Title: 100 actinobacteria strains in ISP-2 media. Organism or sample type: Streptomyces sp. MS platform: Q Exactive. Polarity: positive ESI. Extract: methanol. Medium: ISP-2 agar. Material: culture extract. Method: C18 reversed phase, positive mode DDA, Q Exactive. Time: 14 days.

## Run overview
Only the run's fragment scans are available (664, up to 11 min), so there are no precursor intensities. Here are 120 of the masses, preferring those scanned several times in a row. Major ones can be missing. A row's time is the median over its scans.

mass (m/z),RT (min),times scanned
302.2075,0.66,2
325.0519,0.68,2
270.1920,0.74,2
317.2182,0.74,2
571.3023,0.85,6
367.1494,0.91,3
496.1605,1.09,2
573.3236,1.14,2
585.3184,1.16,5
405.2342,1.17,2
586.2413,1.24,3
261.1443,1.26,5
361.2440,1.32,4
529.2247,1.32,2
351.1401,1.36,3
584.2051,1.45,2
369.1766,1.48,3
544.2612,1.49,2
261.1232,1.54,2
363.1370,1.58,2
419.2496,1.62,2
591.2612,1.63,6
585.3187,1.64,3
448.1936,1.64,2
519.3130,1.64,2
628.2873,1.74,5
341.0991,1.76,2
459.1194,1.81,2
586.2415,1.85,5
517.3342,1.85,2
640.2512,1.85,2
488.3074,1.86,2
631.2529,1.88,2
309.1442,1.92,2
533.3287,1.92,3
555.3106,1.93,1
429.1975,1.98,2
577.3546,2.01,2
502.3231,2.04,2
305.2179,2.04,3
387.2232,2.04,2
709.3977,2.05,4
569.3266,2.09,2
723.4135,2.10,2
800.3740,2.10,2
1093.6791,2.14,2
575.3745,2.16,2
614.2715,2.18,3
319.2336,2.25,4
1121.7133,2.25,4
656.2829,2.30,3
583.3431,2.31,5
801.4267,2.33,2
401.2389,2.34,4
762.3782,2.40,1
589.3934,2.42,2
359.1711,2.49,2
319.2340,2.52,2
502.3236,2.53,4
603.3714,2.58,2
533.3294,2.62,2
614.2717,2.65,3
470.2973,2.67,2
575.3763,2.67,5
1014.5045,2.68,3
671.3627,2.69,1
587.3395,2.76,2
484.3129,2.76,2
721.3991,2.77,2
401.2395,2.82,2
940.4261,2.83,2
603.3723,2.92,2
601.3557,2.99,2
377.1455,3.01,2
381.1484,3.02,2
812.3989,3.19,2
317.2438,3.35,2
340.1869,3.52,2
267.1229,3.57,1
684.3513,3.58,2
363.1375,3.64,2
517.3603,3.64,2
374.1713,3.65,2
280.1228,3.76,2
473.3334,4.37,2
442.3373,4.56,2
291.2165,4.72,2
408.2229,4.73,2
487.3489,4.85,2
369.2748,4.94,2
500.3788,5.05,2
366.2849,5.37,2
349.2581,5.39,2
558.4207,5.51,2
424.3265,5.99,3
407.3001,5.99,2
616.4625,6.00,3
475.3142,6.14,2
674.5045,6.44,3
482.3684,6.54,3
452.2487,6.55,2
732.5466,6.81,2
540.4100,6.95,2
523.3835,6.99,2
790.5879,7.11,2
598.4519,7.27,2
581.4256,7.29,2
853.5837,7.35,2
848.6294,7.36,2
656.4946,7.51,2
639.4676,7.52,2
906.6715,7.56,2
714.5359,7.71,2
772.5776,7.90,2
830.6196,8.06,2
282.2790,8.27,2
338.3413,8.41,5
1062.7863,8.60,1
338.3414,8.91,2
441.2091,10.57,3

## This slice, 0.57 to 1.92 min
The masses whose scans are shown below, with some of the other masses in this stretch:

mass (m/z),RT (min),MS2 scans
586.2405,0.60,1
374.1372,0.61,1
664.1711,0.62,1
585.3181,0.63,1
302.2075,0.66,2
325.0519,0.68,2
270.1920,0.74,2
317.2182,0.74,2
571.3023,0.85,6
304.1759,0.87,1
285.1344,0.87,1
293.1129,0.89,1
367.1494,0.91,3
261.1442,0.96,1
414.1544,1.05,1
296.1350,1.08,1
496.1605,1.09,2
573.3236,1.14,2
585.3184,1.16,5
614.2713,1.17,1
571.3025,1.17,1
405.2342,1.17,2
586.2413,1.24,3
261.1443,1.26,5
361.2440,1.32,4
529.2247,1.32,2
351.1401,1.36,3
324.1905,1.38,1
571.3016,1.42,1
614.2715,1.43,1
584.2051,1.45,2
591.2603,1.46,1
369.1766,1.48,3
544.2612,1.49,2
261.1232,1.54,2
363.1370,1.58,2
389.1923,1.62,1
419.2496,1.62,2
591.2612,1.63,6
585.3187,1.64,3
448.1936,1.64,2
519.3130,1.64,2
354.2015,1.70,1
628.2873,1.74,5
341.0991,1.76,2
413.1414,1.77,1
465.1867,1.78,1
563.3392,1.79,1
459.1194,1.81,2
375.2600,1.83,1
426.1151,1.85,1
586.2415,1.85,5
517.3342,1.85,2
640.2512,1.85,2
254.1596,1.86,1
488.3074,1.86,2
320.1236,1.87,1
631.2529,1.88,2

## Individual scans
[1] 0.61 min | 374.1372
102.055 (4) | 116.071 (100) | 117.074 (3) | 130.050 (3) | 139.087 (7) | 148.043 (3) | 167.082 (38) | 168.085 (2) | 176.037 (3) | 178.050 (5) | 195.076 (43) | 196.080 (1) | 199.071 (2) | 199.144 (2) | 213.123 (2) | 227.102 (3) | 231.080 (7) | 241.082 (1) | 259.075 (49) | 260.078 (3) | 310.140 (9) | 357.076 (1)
C15H24N3O6S+; most likely C15H23N3O6S as [M+H]+. No structure assigned. Confidence 0.76.
Peak assignments:
m/z 102.055 C4H8NO2+
m/z 116.071 C5H10NO2+
m/z 139.087 C7H11N2O+
m/z 167.082 C8H11N2O2+
m/z 178.050 C9H8NO3+
m/z 195.076 C9H11N2O3+
m/z 231.080 C9H15N2O3S+
m/z 259.075 C10H15N2O4S+
m/z 310.140 C14H20N3O5+ (loss of CH4OS)
Possible structures (probability):
CS(=O)CCC(NC(=O)C1CCC(=O)N1)C(=O)N1CCCC1C(=O)O as [M+H]+ (in silico), p=0.13
CS(=O)CCC(NC(=O)C(N)CCC(=O)O)C(=O)N1CCCC1C(=O)O as [M+H-H2O]+ (in silico), p=0.06
other, p=0.81

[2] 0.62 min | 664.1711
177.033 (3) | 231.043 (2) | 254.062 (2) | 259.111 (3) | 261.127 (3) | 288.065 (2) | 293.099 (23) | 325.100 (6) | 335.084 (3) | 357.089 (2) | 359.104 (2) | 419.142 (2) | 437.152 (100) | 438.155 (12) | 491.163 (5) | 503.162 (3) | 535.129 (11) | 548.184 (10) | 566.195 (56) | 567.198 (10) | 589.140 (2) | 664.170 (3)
Precursor loses H3PO4 to 566.195, C5H7NO3 to 535.129.

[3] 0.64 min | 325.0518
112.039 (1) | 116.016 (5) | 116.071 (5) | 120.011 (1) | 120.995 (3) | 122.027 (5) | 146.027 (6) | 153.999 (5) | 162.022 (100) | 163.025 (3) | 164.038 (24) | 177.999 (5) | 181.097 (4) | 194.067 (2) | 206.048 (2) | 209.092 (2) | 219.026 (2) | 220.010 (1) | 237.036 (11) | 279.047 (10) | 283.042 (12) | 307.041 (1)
Neutral formula C10H16N2O6S2 ([M+H]+); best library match N,N'-Diacetyl-L-cystine, SMILES CC(=O)NC(CSSCC(NC(C)=O)C(=O)O)C(=O)O. Belongs to Organic acids and derivatives > Carboxylic acids and derivatives.
Peak assignments:
m/z 112.039 C5H6NO2+
m/z 116.016 C4H6NOS+
m/z 120.011 C3H6NO2S+
m/z 120.995 C3H5O3S+
m/z 122.027 C3H8NO2S+
m/z 146.027 C5H8NO2S+
m/z 153.999 C3H8NO2S2+
m/z 162.022 C5H8NO3S+ (*SCC(NC(C)=O)C(=O)O)
m/z 164.038 C5H10NO3S+ (*SCC(NC(C)=O)C(=O)O)
m/z 177.999 C5H8NO2S2+
m/z 206.048 C7H12NO4S+
m/z 219.026 C7H11N2O2S2+
m/z 220.010 C7H10NO3S2+
m/z 237.036 C7H13N2O3S2+ (loss of C3H4O3)
m/z 279.047 C9H15N2O4S2+ (loss of CH2O2)
m/z 283.042 C8H15N2O5S2+ (loss of C2H2O)
m/z 307.041 C10H15N2O5S2+ (loss of H2O)

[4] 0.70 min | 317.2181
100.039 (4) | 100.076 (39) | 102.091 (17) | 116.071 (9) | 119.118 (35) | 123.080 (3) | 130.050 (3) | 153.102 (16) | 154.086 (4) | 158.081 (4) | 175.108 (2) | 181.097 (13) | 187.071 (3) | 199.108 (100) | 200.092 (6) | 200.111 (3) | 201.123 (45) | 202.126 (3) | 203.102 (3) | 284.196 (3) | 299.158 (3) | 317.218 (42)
C14H29N4O4+; most likely C14H28N4O4 as [M+H]+. No structure assigned. Confidence 0.87.
Peak assignments:
m/z 100.039 C4H6NO2+
m/z 100.076 C5H10NO+
m/z 102.091 C5H12NO+
m/z 116.071 C5H10NO2+
m/z 119.118 C5H15N2O+
m/z 153.102 C8H13N2O+
m/z 154.086 C8H12NO2+
m/z 199.108 C9H15N2O3+
m/z 200.092 C9H14NO4+
m/z 201.123 C9H17N2O3+
m/z 317.218 C14H29N4O4+ (precursor)
Possible structures for C14H28N4O4 [M+H]+ (probability):
NCCCCCN(O)C(=O)CCC(=O)NCCCCC=NO (in silico), p=0.22
other, p=0.78

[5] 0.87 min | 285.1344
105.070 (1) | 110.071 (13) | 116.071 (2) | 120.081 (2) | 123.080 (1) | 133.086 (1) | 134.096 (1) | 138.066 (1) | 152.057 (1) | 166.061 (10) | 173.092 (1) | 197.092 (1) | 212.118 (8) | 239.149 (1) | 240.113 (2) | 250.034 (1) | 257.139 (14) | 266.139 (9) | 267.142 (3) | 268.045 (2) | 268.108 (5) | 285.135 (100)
Tentative composition C15H17N4O2+. Confidence 0.70.
Peak assignments:
m/z 105.070 C8H9+
m/z 110.071 C5H8N3+
m/z 116.071 C5H10NO2+
m/z 120.081 C8H10N+
m/z 123.080 C8H11O+
m/z 134.096 C9H12N+
m/z 138.066 C6H8N3O+
m/z 166.061 C7H8N3O2+
m/z 212.118 C13H14N3+ (loss of C2H3NO2)
m/z 240.113 C14H14N3O+ (loss of CH3NO)
m/z 257.139 C14H17N4O+ (loss of CO)
m/z 268.108 C15H14N3O2+ (loss of NH3)
m/z 285.135 C15H17N4O2+ (precursor)
Possible structures for C15H16N4O2 [M+H]+ (probability):
CYCLO(-HIS-PHE), O=C1NC(Cc2cnc[nH]2)C(=O)NC1Cc1ccccc1, p=0.34
other, p=0.66

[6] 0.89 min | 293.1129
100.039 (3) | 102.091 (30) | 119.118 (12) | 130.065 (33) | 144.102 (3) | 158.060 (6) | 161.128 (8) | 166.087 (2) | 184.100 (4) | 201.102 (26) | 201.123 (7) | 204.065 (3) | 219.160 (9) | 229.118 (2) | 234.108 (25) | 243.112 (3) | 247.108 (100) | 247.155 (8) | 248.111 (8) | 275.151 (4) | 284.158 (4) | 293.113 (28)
Tentative composition C14H17N2O5+. This ion alone may not settle the call. Confidence 0.70.
Peak assignments:
m/z 102.091 C5H12NO+
m/z 130.065 C9H8N+
m/z 158.060 C10H8NO+
m/z 201.102 C12H13N2O+ (loss of C2H4O4)
m/z 247.108 C13H15N2O3+ (loss of CH2O2)
m/z 293.113 C14H17N2O5+ (precursor)

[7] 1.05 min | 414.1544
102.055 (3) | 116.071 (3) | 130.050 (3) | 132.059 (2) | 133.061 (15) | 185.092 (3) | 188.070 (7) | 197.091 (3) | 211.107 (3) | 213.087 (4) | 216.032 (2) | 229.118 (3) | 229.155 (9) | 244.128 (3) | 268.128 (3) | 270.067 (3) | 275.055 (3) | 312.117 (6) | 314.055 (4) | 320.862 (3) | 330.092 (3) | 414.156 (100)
Low-mass fragments fit 130.050 C5H8NO3+, 116.071 C5H10NO2+, 102.055 C4H8NO2+.

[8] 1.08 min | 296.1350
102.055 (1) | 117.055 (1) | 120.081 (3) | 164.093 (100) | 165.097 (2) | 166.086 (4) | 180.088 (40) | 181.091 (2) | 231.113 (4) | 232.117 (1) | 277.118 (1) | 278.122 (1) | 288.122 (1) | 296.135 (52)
Tentative composition C12H18N5O4+. Confidence 0.71.
Peak assignments:
m/z 164.093 C7H10N5+
m/z 166.086 C9H12NO2+
m/z 180.088 C7H10N5O+
m/z 296.135 C12H18N5O4+ (precursor)
Possible structures for C12H17N5O4 [M+H]+ (probability):
N6,N6-Dimethyladenosine, CN(C)c1ncnc2c1ncn2C1OC(CO)C(O)C1O, p=0.16
other, p=0.84

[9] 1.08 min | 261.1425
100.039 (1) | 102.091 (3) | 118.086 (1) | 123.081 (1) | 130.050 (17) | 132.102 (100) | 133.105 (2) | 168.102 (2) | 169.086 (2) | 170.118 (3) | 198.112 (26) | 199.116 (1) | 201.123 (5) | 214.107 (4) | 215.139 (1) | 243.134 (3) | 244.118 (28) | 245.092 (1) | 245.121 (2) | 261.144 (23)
Low-mass fragments fit 132.102 C6H14NO2+. Ranked ion formulas (unconfirmed): C9H22N2NaO5+ 0.12.

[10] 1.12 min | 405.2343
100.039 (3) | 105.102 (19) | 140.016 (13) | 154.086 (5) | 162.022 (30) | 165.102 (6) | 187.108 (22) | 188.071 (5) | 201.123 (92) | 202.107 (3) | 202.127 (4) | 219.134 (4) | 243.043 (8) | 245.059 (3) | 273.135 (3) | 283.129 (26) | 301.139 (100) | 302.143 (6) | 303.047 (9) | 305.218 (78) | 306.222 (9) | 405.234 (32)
C17H33N4O7+; most likely C17H32N4O7 as [M+H]+. No structure assigned. Confidence 0.97. Class: Fatty Acyls.
Peak assignments:
m/z 105.102 C4H13N2O+
m/z 154.086 C8H12NO2+
m/z 165.102 C9H13N2O+
m/z 187.108 C8H15N2O3+
m/z 188.071 C11H10NO2+
m/z 201.123 C9H17N2O3+
m/z 301.139 C13H21N2O6+
m/z 305.218 C13H29N4O4+
m/z 405.234 C17H33N4O7+ (precursor)
Possible structures for C17H32N4O7 [M+H]+ (probability):
NCCCCN(O)C(=O)CCC(=O)NCCCCCN(O)C(=O)CCC(=O)O (in silico), p=0.16
other, p=0.84

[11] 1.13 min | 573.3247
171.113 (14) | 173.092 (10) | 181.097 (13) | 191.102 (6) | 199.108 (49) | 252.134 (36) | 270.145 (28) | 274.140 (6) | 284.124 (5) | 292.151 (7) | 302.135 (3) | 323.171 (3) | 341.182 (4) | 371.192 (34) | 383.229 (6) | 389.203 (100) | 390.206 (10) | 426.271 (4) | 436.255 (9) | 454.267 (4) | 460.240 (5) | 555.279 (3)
C25H45N6O9+; most likely C25H44N6O9 as [M+H]+. No structure assigned. Confidence 0.99. Class: Polypeptides.
Peak assignments:
m/z 171.113 C8H15N2O2+
m/z 173.092 C7H13N2O3+
m/z 181.097 C9H13N2O2+
m/z 191.102 C7H15N2O4+
m/z 199.108 C9H15N2O3+
m/z 252.134 C12H18N3O3+
m/z 270.145 C12H20N3O4+
m/z 274.140 C11H20N3O5+
m/z 284.124 C12H18N3O5+
m/z 292.151 C11H22N3O6+
m/z 341.182 C15H25N4O5+
m/z 371.192 C16H27N4O6+
m/z 389.203 C16H29N4O7+
m/z 460.240 C19H34N5O8+

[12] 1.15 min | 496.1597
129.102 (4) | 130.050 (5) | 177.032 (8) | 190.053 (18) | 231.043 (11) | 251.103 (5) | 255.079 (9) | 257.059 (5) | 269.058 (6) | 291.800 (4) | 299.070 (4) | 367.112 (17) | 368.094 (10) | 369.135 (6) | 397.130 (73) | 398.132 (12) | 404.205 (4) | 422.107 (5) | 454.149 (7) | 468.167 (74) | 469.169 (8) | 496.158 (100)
Precursor loses CO to 468.167. Low-mass fragments fit 130.050 C5H8NO3+, 129.102 C6H13N2O+.

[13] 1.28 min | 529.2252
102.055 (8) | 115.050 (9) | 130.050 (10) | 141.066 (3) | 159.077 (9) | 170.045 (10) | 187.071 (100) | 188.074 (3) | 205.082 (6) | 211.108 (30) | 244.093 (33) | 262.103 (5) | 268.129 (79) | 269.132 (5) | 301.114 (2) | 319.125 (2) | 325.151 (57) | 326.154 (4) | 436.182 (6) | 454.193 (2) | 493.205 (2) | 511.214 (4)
Low-mass fragments fit 159.077 C6H11N2O3+, 130.050 C5H8NO3+, 115.050 C4H7N2O2+, 102.055 C4H8NO2+. Ranked ion formulas (unconfirmed): C21H33N6O10+ 0.36.

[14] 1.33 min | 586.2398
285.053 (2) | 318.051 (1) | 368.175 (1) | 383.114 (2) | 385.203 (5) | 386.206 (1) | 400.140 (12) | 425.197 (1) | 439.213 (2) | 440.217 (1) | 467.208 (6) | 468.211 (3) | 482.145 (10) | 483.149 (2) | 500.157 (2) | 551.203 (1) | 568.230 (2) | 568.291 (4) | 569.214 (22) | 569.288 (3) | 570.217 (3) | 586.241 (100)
Precursor loses NH3 to 569.214. Ranked ion formulas (unconfirmed): C30H40N3O5S2+ 0.35.

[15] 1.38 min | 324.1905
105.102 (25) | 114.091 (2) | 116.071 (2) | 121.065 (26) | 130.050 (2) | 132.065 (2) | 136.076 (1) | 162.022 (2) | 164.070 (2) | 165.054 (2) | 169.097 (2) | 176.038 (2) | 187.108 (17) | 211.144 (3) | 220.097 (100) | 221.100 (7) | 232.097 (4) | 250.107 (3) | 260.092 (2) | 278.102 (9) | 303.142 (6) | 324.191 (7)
Ranked ion formulas (unconfirmed): C16H26N3O4+ 0.59. Top candidate: [M+H]+ of C16H25N3O4. If C16H26N3O4+: fragments: 232.097 C13H14NO3+, 220.097 C12H14NO3+, 187.108 C8H15N2O3+, 121.065 C8H9O+, 105.102 C4H13N2O+.

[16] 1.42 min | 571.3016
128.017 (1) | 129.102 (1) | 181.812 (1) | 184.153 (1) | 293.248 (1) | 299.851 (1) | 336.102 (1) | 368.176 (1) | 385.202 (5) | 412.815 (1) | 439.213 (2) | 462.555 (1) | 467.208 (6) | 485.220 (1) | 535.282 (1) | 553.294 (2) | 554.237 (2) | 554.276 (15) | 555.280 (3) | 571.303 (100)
Precursor loses NH3 to 554.276. Ranked ion formulas (unconfirmed): C32H39N6O4+ 0.55. Top candidate: [M+H]+ of C32H38N6O4. If C32H39N6O4+: assigned ions: 554.276 C32H36N5O4+, 553.294 C32H37N6O3+, 535.282 C32H35N6O2+, 485.220 C28H29N4O4+, 467.208 C28H27N4O3+, 439.213 C27H27N4O2+, 385.202 C24H25N4O+, 368.176 C24H22N3O+, 336.102 C23H14NO2+, 129.102 C6H13N2O+.

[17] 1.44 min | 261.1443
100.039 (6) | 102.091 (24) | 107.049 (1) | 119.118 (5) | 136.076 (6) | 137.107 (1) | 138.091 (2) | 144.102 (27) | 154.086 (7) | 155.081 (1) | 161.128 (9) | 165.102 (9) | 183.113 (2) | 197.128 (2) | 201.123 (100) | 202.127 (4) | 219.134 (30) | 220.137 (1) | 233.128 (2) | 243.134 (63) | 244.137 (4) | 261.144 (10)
C11H21N2O5+; most likely C11H20N2O5 as [M+H]+. No structure assigned. Confidence 0.99. Class: Fatty Acyls.
Peak assignments:
m/z 100.039 C4H6NO2+
m/z 102.091 C5H12NO+
m/z 119.118 C5H15N2O+
m/z 136.076 C8H10NO+
m/z 144.102 C7H14NO2+
m/z 154.086 C8H12NO2+
m/z 161.128 C7H17N2O2+
m/z 165.102 C9H13N2O+
m/z 201.123 C9H17N2O3+ (loss of C2H4O2)
m/z 219.134 C9H19N2O4+ (loss of C2H2O)
m/z 243.134 C11H19N2O4+ (loss of H2O)
m/z 261.144 C11H21N2O5+ (precursor)
Possible structures for C11H20N2O5 [M+H]+ (probability):
CC(=O)N(O)CCCCCNC(=O)CCC(=O)O (in silico), p=0.20
other, p=0.80

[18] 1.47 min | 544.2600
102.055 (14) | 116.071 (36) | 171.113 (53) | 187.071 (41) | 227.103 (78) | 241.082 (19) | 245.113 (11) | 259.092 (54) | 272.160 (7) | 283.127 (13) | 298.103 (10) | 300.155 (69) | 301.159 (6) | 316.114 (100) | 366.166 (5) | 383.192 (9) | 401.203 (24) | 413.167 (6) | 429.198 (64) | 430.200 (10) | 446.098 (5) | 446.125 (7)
C23H38N5O10+; most likely C23H37N5O10 as [M+H]+. No structure assigned. Confidence 1.00.
Peak assignments:
m/z 102.055 C4H8NO2+
m/z 116.071 C5H10NO2+
m/z 171.113 C8H15N2O2+
m/z 187.071 C7H11N2O4+
m/z 227.103 C10H15N2O4+
m/z 241.082 C10H13N2O5+
m/z 245.113 C10H17N2O5+
m/z 259.092 C10H15N2O6+
m/z 272.160 C12H22N3O4+
m/z 298.103 C12H16N3O6+
m/z 300.155 C13H22N3O5+
m/z 316.114 C12H18N3O7+
m/z 366.166 C17H24N3O6+
m/z 401.203 C17H29N4O7+
m/z 413.167 C17H25N4O8+
m/z 429.198 C18H29N4O8+

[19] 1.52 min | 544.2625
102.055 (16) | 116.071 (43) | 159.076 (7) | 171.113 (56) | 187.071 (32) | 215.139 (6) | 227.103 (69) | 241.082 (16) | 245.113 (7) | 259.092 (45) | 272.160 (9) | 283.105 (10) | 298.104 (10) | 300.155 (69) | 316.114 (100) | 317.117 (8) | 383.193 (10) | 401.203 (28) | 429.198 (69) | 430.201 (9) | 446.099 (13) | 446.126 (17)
C23H38N5O10+; most likely C23H37N5O10 as [M+H]+. No structure assigned. Confidence 1.00.
Peak assignments:
m/z 102.055 C4H8NO2+
m/z 116.071 C5H10NO2+
m/z 159.076 C6H11N2O3+
m/z 171.113 C8H15N2O2+
m/z 187.071 C7H11N2O4+
m/z 215.139 C10H19N2O3+
m/z 227.103 C10H15N2O4+
m/z 241.082 C10H13N2O5+
m/z 245.113 C10H17N2O5+
m/z 259.092 C10H15N2O6+
m/z 272.160 C12H22N3O4+
m/z 298.104 C12H16N3O6+
m/z 300.155 C13H22N3O5+
m/z 316.114 C12H18N3O7+
m/z 383.193 C17H27N4O6+
m/z 401.203 C17H29N4O7+
m/z 429.198 C18H29N4O8+

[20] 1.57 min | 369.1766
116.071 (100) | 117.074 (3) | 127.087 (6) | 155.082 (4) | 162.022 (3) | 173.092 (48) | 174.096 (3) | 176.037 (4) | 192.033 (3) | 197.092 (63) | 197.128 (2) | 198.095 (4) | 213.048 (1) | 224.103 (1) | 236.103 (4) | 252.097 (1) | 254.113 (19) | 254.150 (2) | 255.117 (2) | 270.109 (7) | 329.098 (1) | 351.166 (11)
Tentative composition C16H25N4O6+. Confidence 0.85.
Peak assignments:
m/z 116.071 C5H10NO2+
m/z 127.087 C6H11N2O+
m/z 173.092 C7H13N2O3+
m/z 197.092 C9H13N2O3+
m/z 254.113 C11H16N3O4+
m/z 270.109 C11H16N3O5+ (loss of C5H9NO)
m/z 351.166 C16H23N4O5+ (loss of H2O)

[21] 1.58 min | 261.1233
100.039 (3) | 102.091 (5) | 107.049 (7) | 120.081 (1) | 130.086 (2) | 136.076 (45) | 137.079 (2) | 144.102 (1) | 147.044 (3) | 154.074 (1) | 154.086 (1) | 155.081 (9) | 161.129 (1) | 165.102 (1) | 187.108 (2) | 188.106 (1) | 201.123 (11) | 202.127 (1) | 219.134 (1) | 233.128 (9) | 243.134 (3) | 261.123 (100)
Composition C14H17N2O3+; not identified further. Confidence 1.00. Class: Carboxylic acids and derivatives.
Peak assignments:
m/z 100.039 C4H6NO2+
m/z 102.091 C5H12NO+
m/z 107.049 C7H7O+
m/z 136.076 C8H10NO+
m/z 147.044 C9H7O2+
m/z 155.081 C7H11N2O2+
m/z 233.128 C13H17N2O2+ (loss of CO)
m/z 261.123 C14H17N2O3+ (precursor)

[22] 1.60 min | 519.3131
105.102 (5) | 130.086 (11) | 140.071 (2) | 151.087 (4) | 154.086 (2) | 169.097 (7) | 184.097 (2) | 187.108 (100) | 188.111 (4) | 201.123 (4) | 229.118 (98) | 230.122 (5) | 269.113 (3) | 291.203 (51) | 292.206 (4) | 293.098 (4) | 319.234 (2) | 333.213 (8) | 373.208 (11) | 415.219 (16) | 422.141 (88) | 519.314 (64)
C22H43N6O8+; most likely C22H42N6O8 as [M+H]+. No structure assigned. Confidence 0.98. Class: Fatty Acyls.
Peak assignments:
m/z 105.102 C4H13N2O+
m/z 130.086 C6H12NO2+
m/z 169.097 C8H13N2O2+
m/z 187.108 C8H15N2O3+
m/z 229.118 C10H17N2O4+
m/z 291.203 C12H27N4O4+
m/z 333.213 C14H29N4O5+
m/z 373.208 C16H29N4O6+
m/z 415.219 C18H31N4O7+
m/z 519.314 C22H43N6O8+ (precursor)

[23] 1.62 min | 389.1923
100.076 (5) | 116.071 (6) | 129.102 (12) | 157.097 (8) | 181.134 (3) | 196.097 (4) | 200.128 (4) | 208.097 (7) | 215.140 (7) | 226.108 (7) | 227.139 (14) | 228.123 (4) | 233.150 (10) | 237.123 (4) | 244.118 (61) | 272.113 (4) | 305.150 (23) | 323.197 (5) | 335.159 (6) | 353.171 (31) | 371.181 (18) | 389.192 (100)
Precursor loses H2O to 371.181, 2 H2O to 353.171, C6H10O5 to 227.139. Low-mass fragments fit 157.097 C7H13N2O2+, 129.102 C6H13N2O+, 116.071 C5H10NO2+, 100.076 C5H10NO+. Ranked ion formulas (unconfirmed): C17H29N2O8+ 0.42.

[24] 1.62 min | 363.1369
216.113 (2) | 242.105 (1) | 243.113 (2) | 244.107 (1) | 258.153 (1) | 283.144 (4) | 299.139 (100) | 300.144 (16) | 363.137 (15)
Tentative composition C18H23N2O4S+. Confidence 0.61.
Peak assignments:
m/z 299.139 C17H19N2O3+ (loss of CH4OS)
m/z 363.137 C18H23N2O4S+ (precursor)

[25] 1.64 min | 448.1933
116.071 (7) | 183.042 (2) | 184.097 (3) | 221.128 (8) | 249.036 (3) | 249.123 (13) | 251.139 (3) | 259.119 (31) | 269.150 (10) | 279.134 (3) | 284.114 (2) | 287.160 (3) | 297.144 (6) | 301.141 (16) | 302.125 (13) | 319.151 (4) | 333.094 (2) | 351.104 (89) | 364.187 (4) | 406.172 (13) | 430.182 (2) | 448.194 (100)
C19H26N7O6+; most likely C19H25N7O6 as [M+H]+. No structure assigned. Confidence 0.77.
Peak assignments:
m/z 116.071 C5H10NO2+
m/z 221.128 C12H17N2O2+
m/z 249.123 C13H17N2O3+
m/z 259.119 C13H15N4O2+
m/z 269.150 C13H21N2O4+
m/z 297.144 C14H21N2O5+
m/z 301.141 C14H17N6O2+
m/z 302.125 C14H16N5O3+
m/z 319.151 C14H19N6O3+
m/z 351.104 C13H15N6O6+ (loss of C6H11N)
m/z 406.172 C18H24N5O6+ (loss of CH2N2)
m/z 448.194 C19H26N7O6+ (precursor)

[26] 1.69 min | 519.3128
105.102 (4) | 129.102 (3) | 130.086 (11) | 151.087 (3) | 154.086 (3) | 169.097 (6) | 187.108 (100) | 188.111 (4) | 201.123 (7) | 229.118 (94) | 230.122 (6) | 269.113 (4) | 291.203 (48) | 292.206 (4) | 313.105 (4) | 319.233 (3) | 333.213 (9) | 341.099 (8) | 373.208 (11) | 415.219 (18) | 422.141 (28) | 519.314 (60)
C22H43N6O8+; most likely C22H42N6O8 as [M+H]+. No structure assigned. Confidence 0.99. Class: Fatty Acyls.
Peak assignments:
m/z 105.102 C4H13N2O+
m/z 130.086 C6H12NO2+
m/z 169.097 C8H13N2O2+
m/z 187.108 C8H15N2O3+
m/z 201.123 C9H17N2O3+
m/z 229.118 C10H17N2O4+
m/z 291.203 C12H27N4O4+
m/z 333.213 C14H29N4O5+
m/z 373.208 C16H29N4O6+
m/z 415.219 C18H31N4O7+
m/z 519.314 C22H43N6O8+ (precursor)

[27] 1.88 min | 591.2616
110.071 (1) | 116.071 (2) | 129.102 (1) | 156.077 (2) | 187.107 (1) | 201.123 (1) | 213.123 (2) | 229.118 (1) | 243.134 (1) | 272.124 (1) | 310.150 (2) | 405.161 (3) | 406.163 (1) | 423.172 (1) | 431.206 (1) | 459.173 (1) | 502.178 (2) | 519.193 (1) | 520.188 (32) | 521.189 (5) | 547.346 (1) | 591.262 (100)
Low-mass fragments fit 156.077 C6H10N3O2+, 116.071 C5H10NO2+.

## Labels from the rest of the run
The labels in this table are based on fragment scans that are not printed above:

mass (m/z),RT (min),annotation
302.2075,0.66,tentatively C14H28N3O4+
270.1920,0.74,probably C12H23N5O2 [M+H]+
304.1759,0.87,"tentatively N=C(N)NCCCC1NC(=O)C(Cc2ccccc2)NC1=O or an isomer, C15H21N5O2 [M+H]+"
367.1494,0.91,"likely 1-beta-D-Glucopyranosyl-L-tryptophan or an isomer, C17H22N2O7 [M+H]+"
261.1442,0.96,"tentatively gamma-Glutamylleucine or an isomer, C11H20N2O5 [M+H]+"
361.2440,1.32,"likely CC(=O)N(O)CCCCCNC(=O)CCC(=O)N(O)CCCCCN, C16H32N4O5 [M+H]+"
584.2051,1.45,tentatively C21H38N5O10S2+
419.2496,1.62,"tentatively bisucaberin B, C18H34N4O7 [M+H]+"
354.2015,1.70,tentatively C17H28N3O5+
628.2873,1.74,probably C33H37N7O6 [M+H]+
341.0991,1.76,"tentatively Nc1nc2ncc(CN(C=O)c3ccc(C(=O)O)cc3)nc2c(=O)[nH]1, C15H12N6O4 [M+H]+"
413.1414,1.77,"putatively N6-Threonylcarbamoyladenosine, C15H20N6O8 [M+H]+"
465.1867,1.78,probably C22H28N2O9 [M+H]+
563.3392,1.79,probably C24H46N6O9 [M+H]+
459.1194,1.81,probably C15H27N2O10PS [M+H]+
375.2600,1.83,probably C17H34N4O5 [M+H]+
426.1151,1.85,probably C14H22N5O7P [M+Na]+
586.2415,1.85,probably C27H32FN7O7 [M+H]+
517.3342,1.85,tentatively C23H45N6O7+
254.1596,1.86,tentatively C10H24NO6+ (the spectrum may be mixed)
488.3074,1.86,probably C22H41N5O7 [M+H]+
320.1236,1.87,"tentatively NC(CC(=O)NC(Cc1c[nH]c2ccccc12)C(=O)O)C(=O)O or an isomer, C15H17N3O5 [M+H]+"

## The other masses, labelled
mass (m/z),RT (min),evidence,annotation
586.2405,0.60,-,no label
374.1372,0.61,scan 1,probably C15H23N3O6S [M+H]+
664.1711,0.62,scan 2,no label
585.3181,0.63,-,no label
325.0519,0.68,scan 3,"putatively N,N'-Diacetyl-L-cystine, C10H16N2O6S2 [M+H]+"
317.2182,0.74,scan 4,probably C14H28N4O4 [M+H]+
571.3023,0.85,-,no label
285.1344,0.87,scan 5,tentatively C15H17N4O2+
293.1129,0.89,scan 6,tentatively C14H17N2O5+
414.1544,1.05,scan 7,no label
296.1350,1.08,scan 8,tentatively C12H18N5O4+
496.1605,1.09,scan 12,no label
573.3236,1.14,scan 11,probably C25H44N6O9 [M+H]+
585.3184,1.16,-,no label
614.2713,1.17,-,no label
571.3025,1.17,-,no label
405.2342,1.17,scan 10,probably C17H32N4O7 [M+H]+
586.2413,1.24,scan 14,no label
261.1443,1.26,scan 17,probably C11H20N2O5 [M+H]+
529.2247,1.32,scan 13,no label
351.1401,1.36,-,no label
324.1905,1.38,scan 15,no label
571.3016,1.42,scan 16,no label
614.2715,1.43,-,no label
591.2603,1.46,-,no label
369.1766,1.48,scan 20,tentatively C16H25N4O6+
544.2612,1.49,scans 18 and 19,probably C23H37N5O10 [M+H]+
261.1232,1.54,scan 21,C14H17N2O3+
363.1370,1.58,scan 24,tentatively C18H23N2O4S+
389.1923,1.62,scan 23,no label
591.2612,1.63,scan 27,no label
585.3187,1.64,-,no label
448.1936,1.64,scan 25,probably C19H25N7O6 [M+H]+
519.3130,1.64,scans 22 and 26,probably C22H42N6O8 [M+H]+
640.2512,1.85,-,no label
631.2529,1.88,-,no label